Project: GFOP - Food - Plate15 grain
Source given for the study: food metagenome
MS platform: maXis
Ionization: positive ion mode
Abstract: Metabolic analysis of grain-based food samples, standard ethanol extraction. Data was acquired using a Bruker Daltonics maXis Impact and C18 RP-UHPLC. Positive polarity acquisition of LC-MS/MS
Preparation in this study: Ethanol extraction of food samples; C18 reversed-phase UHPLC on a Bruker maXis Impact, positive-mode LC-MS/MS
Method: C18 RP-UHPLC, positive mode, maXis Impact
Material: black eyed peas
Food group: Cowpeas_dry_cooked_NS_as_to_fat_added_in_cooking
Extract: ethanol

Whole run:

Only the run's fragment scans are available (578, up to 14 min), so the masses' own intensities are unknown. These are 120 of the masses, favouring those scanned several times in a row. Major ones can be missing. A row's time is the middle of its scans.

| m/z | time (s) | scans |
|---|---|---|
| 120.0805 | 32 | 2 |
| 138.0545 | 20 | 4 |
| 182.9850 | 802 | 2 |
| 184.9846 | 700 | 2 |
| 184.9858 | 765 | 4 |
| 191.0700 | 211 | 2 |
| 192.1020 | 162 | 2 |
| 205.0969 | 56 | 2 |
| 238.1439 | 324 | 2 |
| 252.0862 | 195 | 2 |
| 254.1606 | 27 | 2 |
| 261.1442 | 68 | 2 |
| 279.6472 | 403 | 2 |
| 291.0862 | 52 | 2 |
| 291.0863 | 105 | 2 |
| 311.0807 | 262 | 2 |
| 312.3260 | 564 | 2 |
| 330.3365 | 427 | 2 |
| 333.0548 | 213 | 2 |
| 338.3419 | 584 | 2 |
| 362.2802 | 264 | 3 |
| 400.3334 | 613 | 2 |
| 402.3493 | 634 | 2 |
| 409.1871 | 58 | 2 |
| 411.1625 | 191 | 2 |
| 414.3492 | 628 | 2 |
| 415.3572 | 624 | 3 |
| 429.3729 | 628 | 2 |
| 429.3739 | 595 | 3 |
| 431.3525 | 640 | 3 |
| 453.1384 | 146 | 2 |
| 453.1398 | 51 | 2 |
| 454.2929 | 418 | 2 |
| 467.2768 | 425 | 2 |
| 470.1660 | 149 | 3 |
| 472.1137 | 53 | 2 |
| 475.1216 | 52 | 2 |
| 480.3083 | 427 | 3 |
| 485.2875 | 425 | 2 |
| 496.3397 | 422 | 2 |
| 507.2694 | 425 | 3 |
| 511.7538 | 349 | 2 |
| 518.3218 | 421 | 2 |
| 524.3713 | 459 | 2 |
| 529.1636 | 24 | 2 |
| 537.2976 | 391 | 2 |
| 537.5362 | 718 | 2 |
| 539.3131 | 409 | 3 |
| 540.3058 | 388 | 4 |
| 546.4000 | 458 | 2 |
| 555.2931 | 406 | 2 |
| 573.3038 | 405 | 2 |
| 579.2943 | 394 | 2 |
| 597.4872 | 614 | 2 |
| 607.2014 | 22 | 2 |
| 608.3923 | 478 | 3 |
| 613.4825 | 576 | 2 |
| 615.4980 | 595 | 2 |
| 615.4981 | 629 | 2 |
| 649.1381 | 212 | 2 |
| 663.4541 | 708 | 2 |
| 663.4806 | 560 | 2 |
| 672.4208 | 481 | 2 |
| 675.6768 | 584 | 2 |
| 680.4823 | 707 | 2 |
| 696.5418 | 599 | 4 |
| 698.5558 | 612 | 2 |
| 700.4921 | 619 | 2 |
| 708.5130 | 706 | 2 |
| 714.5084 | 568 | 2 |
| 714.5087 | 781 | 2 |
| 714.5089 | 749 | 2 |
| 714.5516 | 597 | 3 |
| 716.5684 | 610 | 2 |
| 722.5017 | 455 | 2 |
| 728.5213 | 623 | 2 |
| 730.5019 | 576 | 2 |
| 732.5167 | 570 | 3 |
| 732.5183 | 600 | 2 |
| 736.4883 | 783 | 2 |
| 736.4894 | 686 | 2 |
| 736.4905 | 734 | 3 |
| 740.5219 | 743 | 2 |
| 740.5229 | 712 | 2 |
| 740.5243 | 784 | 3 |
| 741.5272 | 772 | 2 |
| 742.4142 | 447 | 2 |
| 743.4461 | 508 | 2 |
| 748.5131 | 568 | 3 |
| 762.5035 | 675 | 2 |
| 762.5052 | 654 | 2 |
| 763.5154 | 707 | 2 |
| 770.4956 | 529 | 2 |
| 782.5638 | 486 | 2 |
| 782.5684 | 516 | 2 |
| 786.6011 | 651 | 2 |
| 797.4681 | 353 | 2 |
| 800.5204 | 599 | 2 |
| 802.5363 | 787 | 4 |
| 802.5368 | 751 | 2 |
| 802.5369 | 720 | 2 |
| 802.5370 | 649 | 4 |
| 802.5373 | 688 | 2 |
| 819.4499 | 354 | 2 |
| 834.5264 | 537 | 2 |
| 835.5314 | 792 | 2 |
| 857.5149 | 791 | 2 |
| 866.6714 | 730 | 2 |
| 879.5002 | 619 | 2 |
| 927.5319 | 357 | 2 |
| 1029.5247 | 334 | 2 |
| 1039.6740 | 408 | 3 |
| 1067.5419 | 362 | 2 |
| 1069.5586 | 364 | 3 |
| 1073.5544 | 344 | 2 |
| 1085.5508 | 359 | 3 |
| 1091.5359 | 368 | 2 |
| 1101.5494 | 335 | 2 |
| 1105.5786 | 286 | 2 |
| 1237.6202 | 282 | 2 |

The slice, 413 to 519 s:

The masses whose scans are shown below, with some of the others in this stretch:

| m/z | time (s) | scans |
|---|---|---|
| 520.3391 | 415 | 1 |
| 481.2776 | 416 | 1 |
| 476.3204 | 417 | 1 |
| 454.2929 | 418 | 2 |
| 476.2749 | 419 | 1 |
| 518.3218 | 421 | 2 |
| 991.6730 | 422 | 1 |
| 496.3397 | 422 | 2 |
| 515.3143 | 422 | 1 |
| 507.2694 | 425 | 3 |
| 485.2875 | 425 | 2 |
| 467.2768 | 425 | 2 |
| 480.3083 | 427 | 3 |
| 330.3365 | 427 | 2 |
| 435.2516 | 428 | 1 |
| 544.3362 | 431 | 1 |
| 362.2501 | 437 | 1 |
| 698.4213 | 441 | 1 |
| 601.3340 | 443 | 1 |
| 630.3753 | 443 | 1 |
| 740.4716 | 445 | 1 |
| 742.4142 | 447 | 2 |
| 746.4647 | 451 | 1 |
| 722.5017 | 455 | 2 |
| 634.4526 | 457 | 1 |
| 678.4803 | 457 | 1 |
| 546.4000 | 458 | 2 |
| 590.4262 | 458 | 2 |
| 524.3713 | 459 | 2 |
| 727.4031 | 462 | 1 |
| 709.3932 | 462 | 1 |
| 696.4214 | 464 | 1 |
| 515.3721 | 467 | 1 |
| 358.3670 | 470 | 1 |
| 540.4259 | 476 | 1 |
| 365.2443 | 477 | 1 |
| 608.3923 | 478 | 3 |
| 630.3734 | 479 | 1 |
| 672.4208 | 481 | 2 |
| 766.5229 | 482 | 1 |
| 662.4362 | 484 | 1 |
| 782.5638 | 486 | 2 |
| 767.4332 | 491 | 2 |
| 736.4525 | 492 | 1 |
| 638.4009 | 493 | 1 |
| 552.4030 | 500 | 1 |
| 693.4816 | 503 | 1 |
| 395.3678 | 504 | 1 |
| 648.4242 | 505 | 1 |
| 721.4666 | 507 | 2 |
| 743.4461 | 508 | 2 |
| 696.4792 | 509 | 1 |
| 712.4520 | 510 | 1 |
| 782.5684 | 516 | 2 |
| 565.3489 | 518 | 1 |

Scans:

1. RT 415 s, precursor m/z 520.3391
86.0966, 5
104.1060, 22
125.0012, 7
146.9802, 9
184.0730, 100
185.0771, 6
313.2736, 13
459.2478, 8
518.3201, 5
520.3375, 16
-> Tentatively the lipid LPC 18:2 (C26H50NO7P, [M+H]+).
Fragment ions: 520.3375 precursor; 313.2736 C19H37O3+; 184.0730 C5H15NO4P+; 104.1060 C5H14NO+; 86.0966 C5H12N+

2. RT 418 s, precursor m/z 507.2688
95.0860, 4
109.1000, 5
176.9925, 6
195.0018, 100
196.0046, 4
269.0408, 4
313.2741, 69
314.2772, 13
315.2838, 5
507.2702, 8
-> Probably LPG 16:0, C22H45O9P, as [M+Na]+.
Fragment ions: 507.2702 precursor; 313.2741 C19H37O3+; 195.0018 C3H9NaO6P+; 176.9925 C3H7NaO5P+

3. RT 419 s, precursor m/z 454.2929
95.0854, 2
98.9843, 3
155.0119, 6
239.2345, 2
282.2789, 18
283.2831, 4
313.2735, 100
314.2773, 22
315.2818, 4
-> lysophosphatidylethanolamine; LPE 16:0; C21H44NO7P; [M+H]+.
Fragment ions: 313.2735 C19H37O3+; 282.2789 C18H36NO+

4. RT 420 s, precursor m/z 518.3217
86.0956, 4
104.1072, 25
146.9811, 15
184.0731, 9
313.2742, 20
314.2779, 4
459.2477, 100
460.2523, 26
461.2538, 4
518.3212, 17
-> Tentative: LPC 16:0 (C24H50NO7P, [M+Na]+). Branching and the place of the chain on the backbone are not determined.
Fragment ions: 518.3212 precursor; 459.2477 C21H41NaO7P+; 313.2742 C19H37O3+; 146.9811 C2H5NaO4P+; 104.1072 C5H14NO+; 86.0956 C5H12N+

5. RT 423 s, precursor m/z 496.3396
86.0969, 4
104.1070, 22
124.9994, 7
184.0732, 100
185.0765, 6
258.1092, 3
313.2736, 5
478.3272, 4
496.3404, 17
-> Comes out with scan 4, and together they fit one molecule, C24H50NO7P, as [M+Na]+ there and [M+H]+ here. [M+H]+ of LPC 16:0, C24H50NO7P (rule-based lipid annotation).
Fragment ions: 496.3404 precursor; 478.3272 C24H49NO6P+; 313.2736 C19H37O3+; 184.0732 C5H15NO4P+; 124.9994 C2H6O4P+; 104.1070 C5H14NO+; 86.0969 C5H12N+

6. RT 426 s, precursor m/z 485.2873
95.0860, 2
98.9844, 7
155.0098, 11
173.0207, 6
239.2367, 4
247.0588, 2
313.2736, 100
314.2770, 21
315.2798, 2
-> Appears at about the same time as scan 2, and together they fit one molecule, C22H45O9P, as [M+Na]+ there and [M+H]+ here. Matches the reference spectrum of LPG 16:0: C22H45O9P, ion [M+H]+. The spectrum gives chain length, not branching or attachment site.
Fragment ions: 313.2736 C19H37O3+; 239.2367 C16H31O+; 173.0207 C3H10O6P+; 155.0098 C3H8O5P+

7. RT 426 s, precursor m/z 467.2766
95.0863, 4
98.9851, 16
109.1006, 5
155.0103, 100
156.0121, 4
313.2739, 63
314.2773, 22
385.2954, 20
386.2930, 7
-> The ion is C22H44O8P+.
Fragment ions: 385.2954 C22H41O5+; 313.2739 C19H37O3+; 155.0103 C3H8O5P+; 109.1006 C8H13+

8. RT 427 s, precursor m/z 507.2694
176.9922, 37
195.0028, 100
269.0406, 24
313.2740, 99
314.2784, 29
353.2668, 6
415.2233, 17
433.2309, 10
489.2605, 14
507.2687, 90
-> [M+Na]+ of LPG 16:0, C22H45O9P.
Fragment ions: 507.2687 precursor; 433.2309 C19H39NaO7P+; 415.2233 C21H36O6P+; 313.2740 C19H37O3+; 195.0028 C3H9NaO6P+; 176.9922 C3H7NaO5P+

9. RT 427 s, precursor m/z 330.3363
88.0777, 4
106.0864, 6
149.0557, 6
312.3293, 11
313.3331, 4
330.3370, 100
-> The ion is C20H44NO2+.

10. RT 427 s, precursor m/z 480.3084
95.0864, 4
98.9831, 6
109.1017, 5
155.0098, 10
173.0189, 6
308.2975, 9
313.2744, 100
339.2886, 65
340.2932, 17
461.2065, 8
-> Lipid: LPE 18:1 (C23H46NO7P, [M+H]+).
Fragment ions: 339.2886 C21H39O3+; 313.2744 C19H37O3+; 155.0098 C3H8O5P+; 109.1017 C8H13+; 98.9831 H4O4P+; 95.0864 C7H11+

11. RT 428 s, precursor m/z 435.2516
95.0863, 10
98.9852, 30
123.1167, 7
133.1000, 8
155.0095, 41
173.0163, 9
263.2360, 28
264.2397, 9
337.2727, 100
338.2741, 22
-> Tentatively the lipid LPA 18:2 (C21H39O7P, [M+H]+). This scan alone may not settle the call.
Fragment ions: 337.2727 C21H37O3+; 263.2360 C18H31O+; 155.0095 C3H8O5P+; 123.1167 C9H15+; 95.0863 C7H11+

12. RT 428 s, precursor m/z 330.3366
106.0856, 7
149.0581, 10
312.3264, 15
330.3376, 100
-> The ion is C20H44NO2+.
Fragment ions: 330.3376 precursor; 312.3264 C20H42NO+; 106.0856 C4H12NO2+

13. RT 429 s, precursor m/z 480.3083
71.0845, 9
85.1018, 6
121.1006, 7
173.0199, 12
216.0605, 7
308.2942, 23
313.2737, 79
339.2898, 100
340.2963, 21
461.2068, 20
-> LPE 18:1, C23H46NO7P, [M+H]+; lysophosphatidylethanolamine by its class-specific fragments.
Fragment ions: 339.2898 C21H39O3+; 313.2737 C19H37O3+; 308.2942 C20H38NO+; 173.0199 C3H10O6P+; 121.1006 C9H13+; 85.1018 C6H13+; 71.0845 C5H11+

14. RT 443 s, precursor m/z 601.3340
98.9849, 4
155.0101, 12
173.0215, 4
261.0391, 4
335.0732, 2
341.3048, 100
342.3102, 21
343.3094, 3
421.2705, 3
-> Probably LPI 18:0, C27H53O12P, as [M+H]+.
Fragment ions: 341.3048 C21H41O3+; 261.0391 C13H9O6+; 173.0215 C3H10O6P+; 155.0101 C3H8O5P+

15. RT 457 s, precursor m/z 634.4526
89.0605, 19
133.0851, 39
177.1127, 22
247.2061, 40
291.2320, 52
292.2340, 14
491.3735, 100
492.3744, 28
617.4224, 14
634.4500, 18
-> Likely Nonoxynol-9, CCCCCCCCCc1ccc(OCCOCCOCCOCCOCCOCCOCCOCCOCCO)cc1 (C33H60O10, [M+NH4]+). Likely class: Phenol ethers.
Ranked candidates for C33H60O10 [M+NH4]+: Nonoxynol-9, CCCCCCCCCc1ccc(OCCOCCOCCOCCOCCOCCOCCOCCOCCO)cc1, p=0.83; none of these, p=0.17
Fragment ions: 634.4500 precursor; 491.3735 C30H51O5+; 291.2320 C19H31O2+ (*CCOCCOc1ccc(CCCCCCCCC)cc1); 247.2061 C17H27O+ (*CCOc1ccc(CCCCCCCCC)cc1); 177.1127 C8H17O4+ (*CCOCCOCCOCCO); 133.0851 C6H13O3+ (*CCOCCOCCO); 89.0605 C4H9O2+ (*CCOCCO)

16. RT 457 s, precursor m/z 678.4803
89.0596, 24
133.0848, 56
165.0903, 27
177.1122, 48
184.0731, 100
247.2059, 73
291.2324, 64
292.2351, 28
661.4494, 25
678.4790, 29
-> Low-mass fragments fit 89.0596 C4H9O2+. Formula: undetermined. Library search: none.

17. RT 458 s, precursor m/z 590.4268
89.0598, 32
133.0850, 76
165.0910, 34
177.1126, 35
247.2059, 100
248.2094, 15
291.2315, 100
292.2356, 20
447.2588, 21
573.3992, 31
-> Tentatively CCCCCCCCCc1ccc(OCCOCCOCCOCCOCCOCCOCCOCCO)cc1 or a related isomer (C31H56O9, [M+NH4]+).
Ranked candidates for C31H56O9 [M+NH4]+: CCCCCCC(C)(C)c1ccc(OCCOCCOCCOCCOCCOCCOCCOCCO)cc1, p=0.19; CCCCCCCCCc1ccc(OCCOCCOCCOCCOCCOCCOCCOCCO)cc1, p=0.19; none of these, p=0.62
Fragment ions: 573.3992 C31H57O9+; 447.2588 C22H39O9+; 291.2315 C19H31O2+; 247.2059 C17H27O+; 165.0910 C10H13O2+

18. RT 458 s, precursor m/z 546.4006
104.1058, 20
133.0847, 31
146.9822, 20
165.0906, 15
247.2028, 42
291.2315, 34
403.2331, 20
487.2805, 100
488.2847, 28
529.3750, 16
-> The ion is C29H56NO8+. This scan alone may not settle the call. Much of the strong signal is not assigned to this ion.

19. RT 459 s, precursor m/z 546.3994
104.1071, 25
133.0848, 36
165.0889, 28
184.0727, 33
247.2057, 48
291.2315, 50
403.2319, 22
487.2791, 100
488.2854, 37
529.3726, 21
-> Neutral losses: NH3 to 529.3726. Low-mass fragments fit 104.1071 C5H14NO+. Formula: undetermined. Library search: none.

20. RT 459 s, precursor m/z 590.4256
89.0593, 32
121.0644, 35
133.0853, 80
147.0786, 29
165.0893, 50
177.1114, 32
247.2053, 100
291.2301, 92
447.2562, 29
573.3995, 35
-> Tentatively CCCCCCCCCc1ccc(OCCOCCOCCOCCOCCOCCOCCOCCO)cc1 or a related isomer (C31H56O9, [M+NH4]+). Likely class: Benzene and substituted derivatives.
Ranked candidates for C31H56O9 [M+NH4]+: CCCCCCC(C)(C)c1ccc(OCCOCCOCCOCCOCCOCCOCCOCCO)cc1, p=0.19; CCCCCCCCCc1ccc(OCCOCCOCCOCCOCCOCCOCCOCCO)cc1, p=0.19; none of these, p=0.62
Fragment ions: 573.3995 C31H57O9+; 247.2053 C17H27O+; 121.0644 C8H9O+

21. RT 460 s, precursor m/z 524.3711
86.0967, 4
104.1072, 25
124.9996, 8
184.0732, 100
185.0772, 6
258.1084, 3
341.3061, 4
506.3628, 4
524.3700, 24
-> Fragments are those of a lysophosphatidylcholine. Mass fits LPC 18:0, C26H54NO7P, as [M+H]+.
Fragment ions: 524.3700 precursor; 184.0732 C5H15NO4P+; 124.9996 C2H6O4P+; 104.1072 C5H14NO+

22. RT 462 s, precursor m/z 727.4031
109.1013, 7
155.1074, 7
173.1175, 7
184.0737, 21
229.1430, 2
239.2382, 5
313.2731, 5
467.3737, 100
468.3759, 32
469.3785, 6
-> Probably PI 25:1;O, C34H63O14P, as [M+H]+.
Fragment ions: 467.3737 C28H51O5+; 313.2731 C19H37O3+; 173.1175 C9H17O3+; 155.1074 C9H15O2+; 109.1013 C8H13+

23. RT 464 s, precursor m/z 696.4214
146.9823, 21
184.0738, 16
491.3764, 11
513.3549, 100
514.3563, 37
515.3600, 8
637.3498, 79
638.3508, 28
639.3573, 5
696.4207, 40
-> Likely formula C35H64NO9P ([M+Na]+, ion C35H64NNaO9P+).
Ranked candidates for C35H64NO9P [M+Na]+: CCCCCCCCCCCCCCCC(=O)OCC(COP(=O)([O-])OCC[N+](C)(C)C)OC(=O)CCCCCCc1ccco1 (in silico), p=0.06; none of these, p=0.94
Fragment ions: 696.4207 precursor; 146.9823 C2H5NaO4P+

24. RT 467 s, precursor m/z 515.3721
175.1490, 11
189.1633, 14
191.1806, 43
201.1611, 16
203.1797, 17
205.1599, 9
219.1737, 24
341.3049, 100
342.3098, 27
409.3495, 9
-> Ion formula probably C32H51O5+.
Ranked candidates for C32H50O5 [M+H]+: CC(=O)OC1CCC2(C)C(CCC3(C)C2CC=C2C4C(C(=O)O)(CCC(C)C4(C)O)CCC23C)C1(C)C, p=0.20; CC(=O)OC1(C)CCC2(C(=O)O)CCC3(C)C(=CCC4C5(C)CCC(O)C(C)(C)C5CCC43C)C2C1C, p=0.06; none of these, p=0.74
Fragment ions: 341.3049 C21H41O3+; 219.1737 C15H23O+; 203.1797 C15H23+; 189.1633 C14H21+

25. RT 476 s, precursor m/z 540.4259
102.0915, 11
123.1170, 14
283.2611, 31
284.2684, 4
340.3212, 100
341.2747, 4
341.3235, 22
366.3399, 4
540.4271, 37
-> Likely formula C31H57NO6 ([M+H]+, ion C31H58NO6+).
Ranked candidates for C31H57NO6 [M+H]+: CCCCCCCCCCCCCCCC(=O)OCCN1C(C)(C)CC(OC(=O)CCC(=O)O)CC1(C)C (in silico), p=0.23; none of these, p=0.77
Fragment ions: 540.4271 precursor; 340.3212 C21H42NO2+; 123.1170 C9H15+; 102.0915 C5H12NO+

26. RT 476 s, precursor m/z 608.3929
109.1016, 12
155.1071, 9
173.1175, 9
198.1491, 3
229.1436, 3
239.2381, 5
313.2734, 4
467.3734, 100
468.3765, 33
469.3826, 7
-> The ion is C30H59NO9P+.
Fragment ions: 467.3734 C28H51O5+; 173.1175 C9H17O3+; 155.1071 C9H15O2+; 109.1016 C8H13+

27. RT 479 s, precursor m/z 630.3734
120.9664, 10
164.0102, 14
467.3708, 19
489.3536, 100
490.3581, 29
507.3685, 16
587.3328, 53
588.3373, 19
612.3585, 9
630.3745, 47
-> Likely formula C30H58NO9P ([M+Na]+, ion C30H58NNaO9P+). Likely class: Glycerophospholipids.
Fragment ions: 630.3745 precursor; 587.3328 C28H53NaO9P+; 489.3536 C28H50NaO5+

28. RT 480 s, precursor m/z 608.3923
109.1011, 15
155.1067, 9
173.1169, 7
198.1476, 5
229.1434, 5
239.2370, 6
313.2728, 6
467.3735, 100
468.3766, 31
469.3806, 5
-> Comes out with scan 27, and together they fit one molecule, C30H58NO9P, as [M+Na]+ there and [M+H]+ here. That would make the ion C30H59NO9P+.
Fragment ions: 467.3735 C28H51O5+; 313.2728 C19H37O3+; 239.2370 C16H31O+; 229.1434 C12H21O4+; 173.1169 C9H17O3+; 155.1067 C9H15O2+; 109.1011 C8H13+

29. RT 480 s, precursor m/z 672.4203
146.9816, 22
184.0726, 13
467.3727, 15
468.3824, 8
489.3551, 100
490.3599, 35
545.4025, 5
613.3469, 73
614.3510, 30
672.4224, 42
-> [M+Na]+ of PC 25:1;O, C33H64NO9P.
Fragment ions: 672.4224 precursor; 613.3469 C30H55NaO9P+; 467.3727 C28H51O5+; 146.9816 C2H5NaO4P+

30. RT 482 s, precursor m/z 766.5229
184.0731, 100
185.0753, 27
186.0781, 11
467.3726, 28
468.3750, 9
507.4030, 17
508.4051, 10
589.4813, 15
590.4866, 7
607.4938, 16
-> Tentatively the lipid PE 34:1;O3 (C39H76NO11P, [M+H]+).
Fragment ions: 607.4938 C37H67O6+; 589.4813 C37H65O5+; 507.4030 C31H55O5+; 467.3726 C28H51O5+; 184.0731 C5H15NO4P+

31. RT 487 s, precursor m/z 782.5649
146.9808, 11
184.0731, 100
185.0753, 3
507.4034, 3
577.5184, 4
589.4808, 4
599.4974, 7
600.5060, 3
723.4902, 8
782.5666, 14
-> The ion is C42H82NNaO8P+.
Fragment ions: 782.5666 precursor; 723.4902 C39H73NaO8P+; 146.9808 C2H5NaO4P+

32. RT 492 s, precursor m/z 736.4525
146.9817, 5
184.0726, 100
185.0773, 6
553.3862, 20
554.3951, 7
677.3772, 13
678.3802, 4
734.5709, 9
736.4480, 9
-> Ion formula probably C38H68NNaO9P+. This ion alone may not settle the call.
Fragment ions: 736.4480 precursor; 677.3772 C35H59NaO9P+; 146.9817 C2H5NaO4P+

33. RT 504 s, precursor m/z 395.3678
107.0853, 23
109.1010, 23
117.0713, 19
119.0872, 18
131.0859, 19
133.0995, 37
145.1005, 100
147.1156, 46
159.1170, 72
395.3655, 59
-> Ion formula probably C29H47+.
Ranked candidates: Ikshusterol, CCC(CCC(C)C1CCC2C3C(O)C=C4CC(O)CCC4(C)C3CCC12C)C(C)C as [M+H-2H2O]+, p=0.19; Stigmast-4-ene-3,6-diol, CCC(CCC(C)C1CCC2C3CC(O)C4=CC(O)CCC4(C)C3CCC12C)C(C)C as [M+H-2H2O]+, p=0.04; CCC(CCC(C)C1CCC2C3C=CC4=CC=CCC4(C)C3CCC12C)C(C)C as [M+H]+, p=0.04; none of these, p=0.73
Fragment ions: 395.3655 precursor; 159.1170 C12H15+; 145.1005 C11H13+; 131.0859 C10H11+; 109.1010 C8H13+; 107.0853 C8H11+

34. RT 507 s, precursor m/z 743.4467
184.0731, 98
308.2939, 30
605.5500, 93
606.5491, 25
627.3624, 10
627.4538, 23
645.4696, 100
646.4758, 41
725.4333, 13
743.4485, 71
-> Neutral losses: H2O to 725.4333, H3PO4 to 645.4696. Formula: undetermined. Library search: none.

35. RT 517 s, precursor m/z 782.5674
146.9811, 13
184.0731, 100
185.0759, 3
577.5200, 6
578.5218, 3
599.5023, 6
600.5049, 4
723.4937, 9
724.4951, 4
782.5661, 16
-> The ion is C42H82NNaO8P+.
Fragment ions: 782.5661 precursor; 723.4937 C39H73NaO8P+; 577.5200 C37H69O4+; 146.9811 C2H5NaO4P+

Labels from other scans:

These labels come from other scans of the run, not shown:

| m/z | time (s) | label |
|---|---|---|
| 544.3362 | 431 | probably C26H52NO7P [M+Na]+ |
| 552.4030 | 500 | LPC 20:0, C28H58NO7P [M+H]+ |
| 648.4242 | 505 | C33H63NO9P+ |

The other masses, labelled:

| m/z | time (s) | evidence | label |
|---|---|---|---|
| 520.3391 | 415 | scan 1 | tentatively LPC 18:2, C26H50NO7P [M+H]+ |
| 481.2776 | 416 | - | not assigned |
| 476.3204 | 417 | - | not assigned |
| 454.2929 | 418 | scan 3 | LPE 16:0, C21H44NO7P [M+H]+ |
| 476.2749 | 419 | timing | probably [M+Na]+ of the molecule that gives 454.2929 (LPE 16:0) |
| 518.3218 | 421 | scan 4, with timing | probably [M+Na]+ of the molecule that gives 496.3397 (LPC 16:0) |
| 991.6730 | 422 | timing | probably [2M+H]+ of the molecule that gives 496.3397 (LPC 16:0) |
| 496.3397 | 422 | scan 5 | LPC 16:0, C24H50NO7P [M+H]+ |
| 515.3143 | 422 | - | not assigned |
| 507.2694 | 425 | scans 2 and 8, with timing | probably [M+Na]+ of the molecule that gives 485.2875 (putatively LPG 16:0) |
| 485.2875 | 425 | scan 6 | putatively LPG 16:0, C22H45O9P [M+H]+ |
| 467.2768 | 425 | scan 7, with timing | probably [M+H-H2O]+ of the molecule that gives 485.2875 (putatively LPG 16:0) |
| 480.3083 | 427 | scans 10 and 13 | LPE 18:1, C23H46NO7P [M+H]+ |
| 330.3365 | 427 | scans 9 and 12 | probably C20H44NO2+ |
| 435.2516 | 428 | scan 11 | tentatively LPA 18:2, C21H39O7P [M+H]+ |
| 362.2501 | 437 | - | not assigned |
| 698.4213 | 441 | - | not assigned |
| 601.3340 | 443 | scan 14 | likely LPI 18:0, C27H53O12P [M+H]+ |
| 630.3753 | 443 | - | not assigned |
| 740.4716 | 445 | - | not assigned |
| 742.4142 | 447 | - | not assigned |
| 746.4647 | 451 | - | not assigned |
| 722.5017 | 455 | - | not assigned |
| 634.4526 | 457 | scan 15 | likely Nonoxynol-9, C33H60O10 [M+NH4]+, usually a lab contaminant |
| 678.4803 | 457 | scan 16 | not assigned |
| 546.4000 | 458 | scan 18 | probably C29H56NO8+ (the spectrum may be mixed) |
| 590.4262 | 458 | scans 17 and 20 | tentatively CCCCCCCCCc1ccc(OCCOCCOCCOCCOCCOCCOCCOCCO)cc1 or an isomer, C31H56O9 [M+NH4]+, usually a lab contaminant |
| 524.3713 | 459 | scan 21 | LPC 18:0, C26H54NO7P [M+H]+ |
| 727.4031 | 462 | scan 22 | likely PI 25:1;O, C34H63O14P [M+H]+ |
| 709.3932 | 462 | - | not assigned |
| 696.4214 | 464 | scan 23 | probably C35H64NO9P [M+Na]+ |
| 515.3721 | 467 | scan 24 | tentatively C32H51O5+ |
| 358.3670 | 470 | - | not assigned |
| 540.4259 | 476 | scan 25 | probably C31H57NO6 [M+H]+ |
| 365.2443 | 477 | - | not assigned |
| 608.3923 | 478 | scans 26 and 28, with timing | probably [M+H]+ of the molecule that gives 630.3734 (C30H58NO9P) |
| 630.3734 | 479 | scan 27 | probably C30H58NO9P [M+Na]+ |
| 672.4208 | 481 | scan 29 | PC 25:1;O, C33H64NO9P [M+Na]+ |
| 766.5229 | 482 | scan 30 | tentatively PE 34:1;O3, C39H76NO11P [M+H]+ |
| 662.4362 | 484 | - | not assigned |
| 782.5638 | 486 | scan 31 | C42H82NNaO8P+ |
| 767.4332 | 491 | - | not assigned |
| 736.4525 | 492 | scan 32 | tentatively C38H68NNaO9P+ |
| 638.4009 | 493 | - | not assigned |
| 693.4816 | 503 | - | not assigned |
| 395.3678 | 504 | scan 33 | tentatively C29H47+ |
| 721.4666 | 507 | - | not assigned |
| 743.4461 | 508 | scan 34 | not assigned |
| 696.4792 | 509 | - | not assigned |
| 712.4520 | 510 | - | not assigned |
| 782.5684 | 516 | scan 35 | C42H82NNaO8P+ |
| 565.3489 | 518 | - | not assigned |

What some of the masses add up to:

- At 418 s, 2 masses probably come from one molecule, LPE 16:0 (C21H44NO7P): 454.2929 [M+H]+ and 476.2749 [M+Na]+.
- At 422 s, 3 masses probably come from one molecule, LPC 16:0 (C24H50NO7P): 496.3397 [M+H]+, 518.3218 [M+Na]+ and 991.6730 [2M+H]+.
- At 425 s, 3 masses probably come from one molecule, putatively LPG 16:0 (C22H45O9P): 485.2875 [M+H]+, 507.2694 [M+Na]+ and 467.2768 [M+H-H2O]+.
- At 479 s, 2 masses probably come from one molecule, C30H58NO9P: 630.3734 [M+Na]+ and 608.3923 [M+H]+.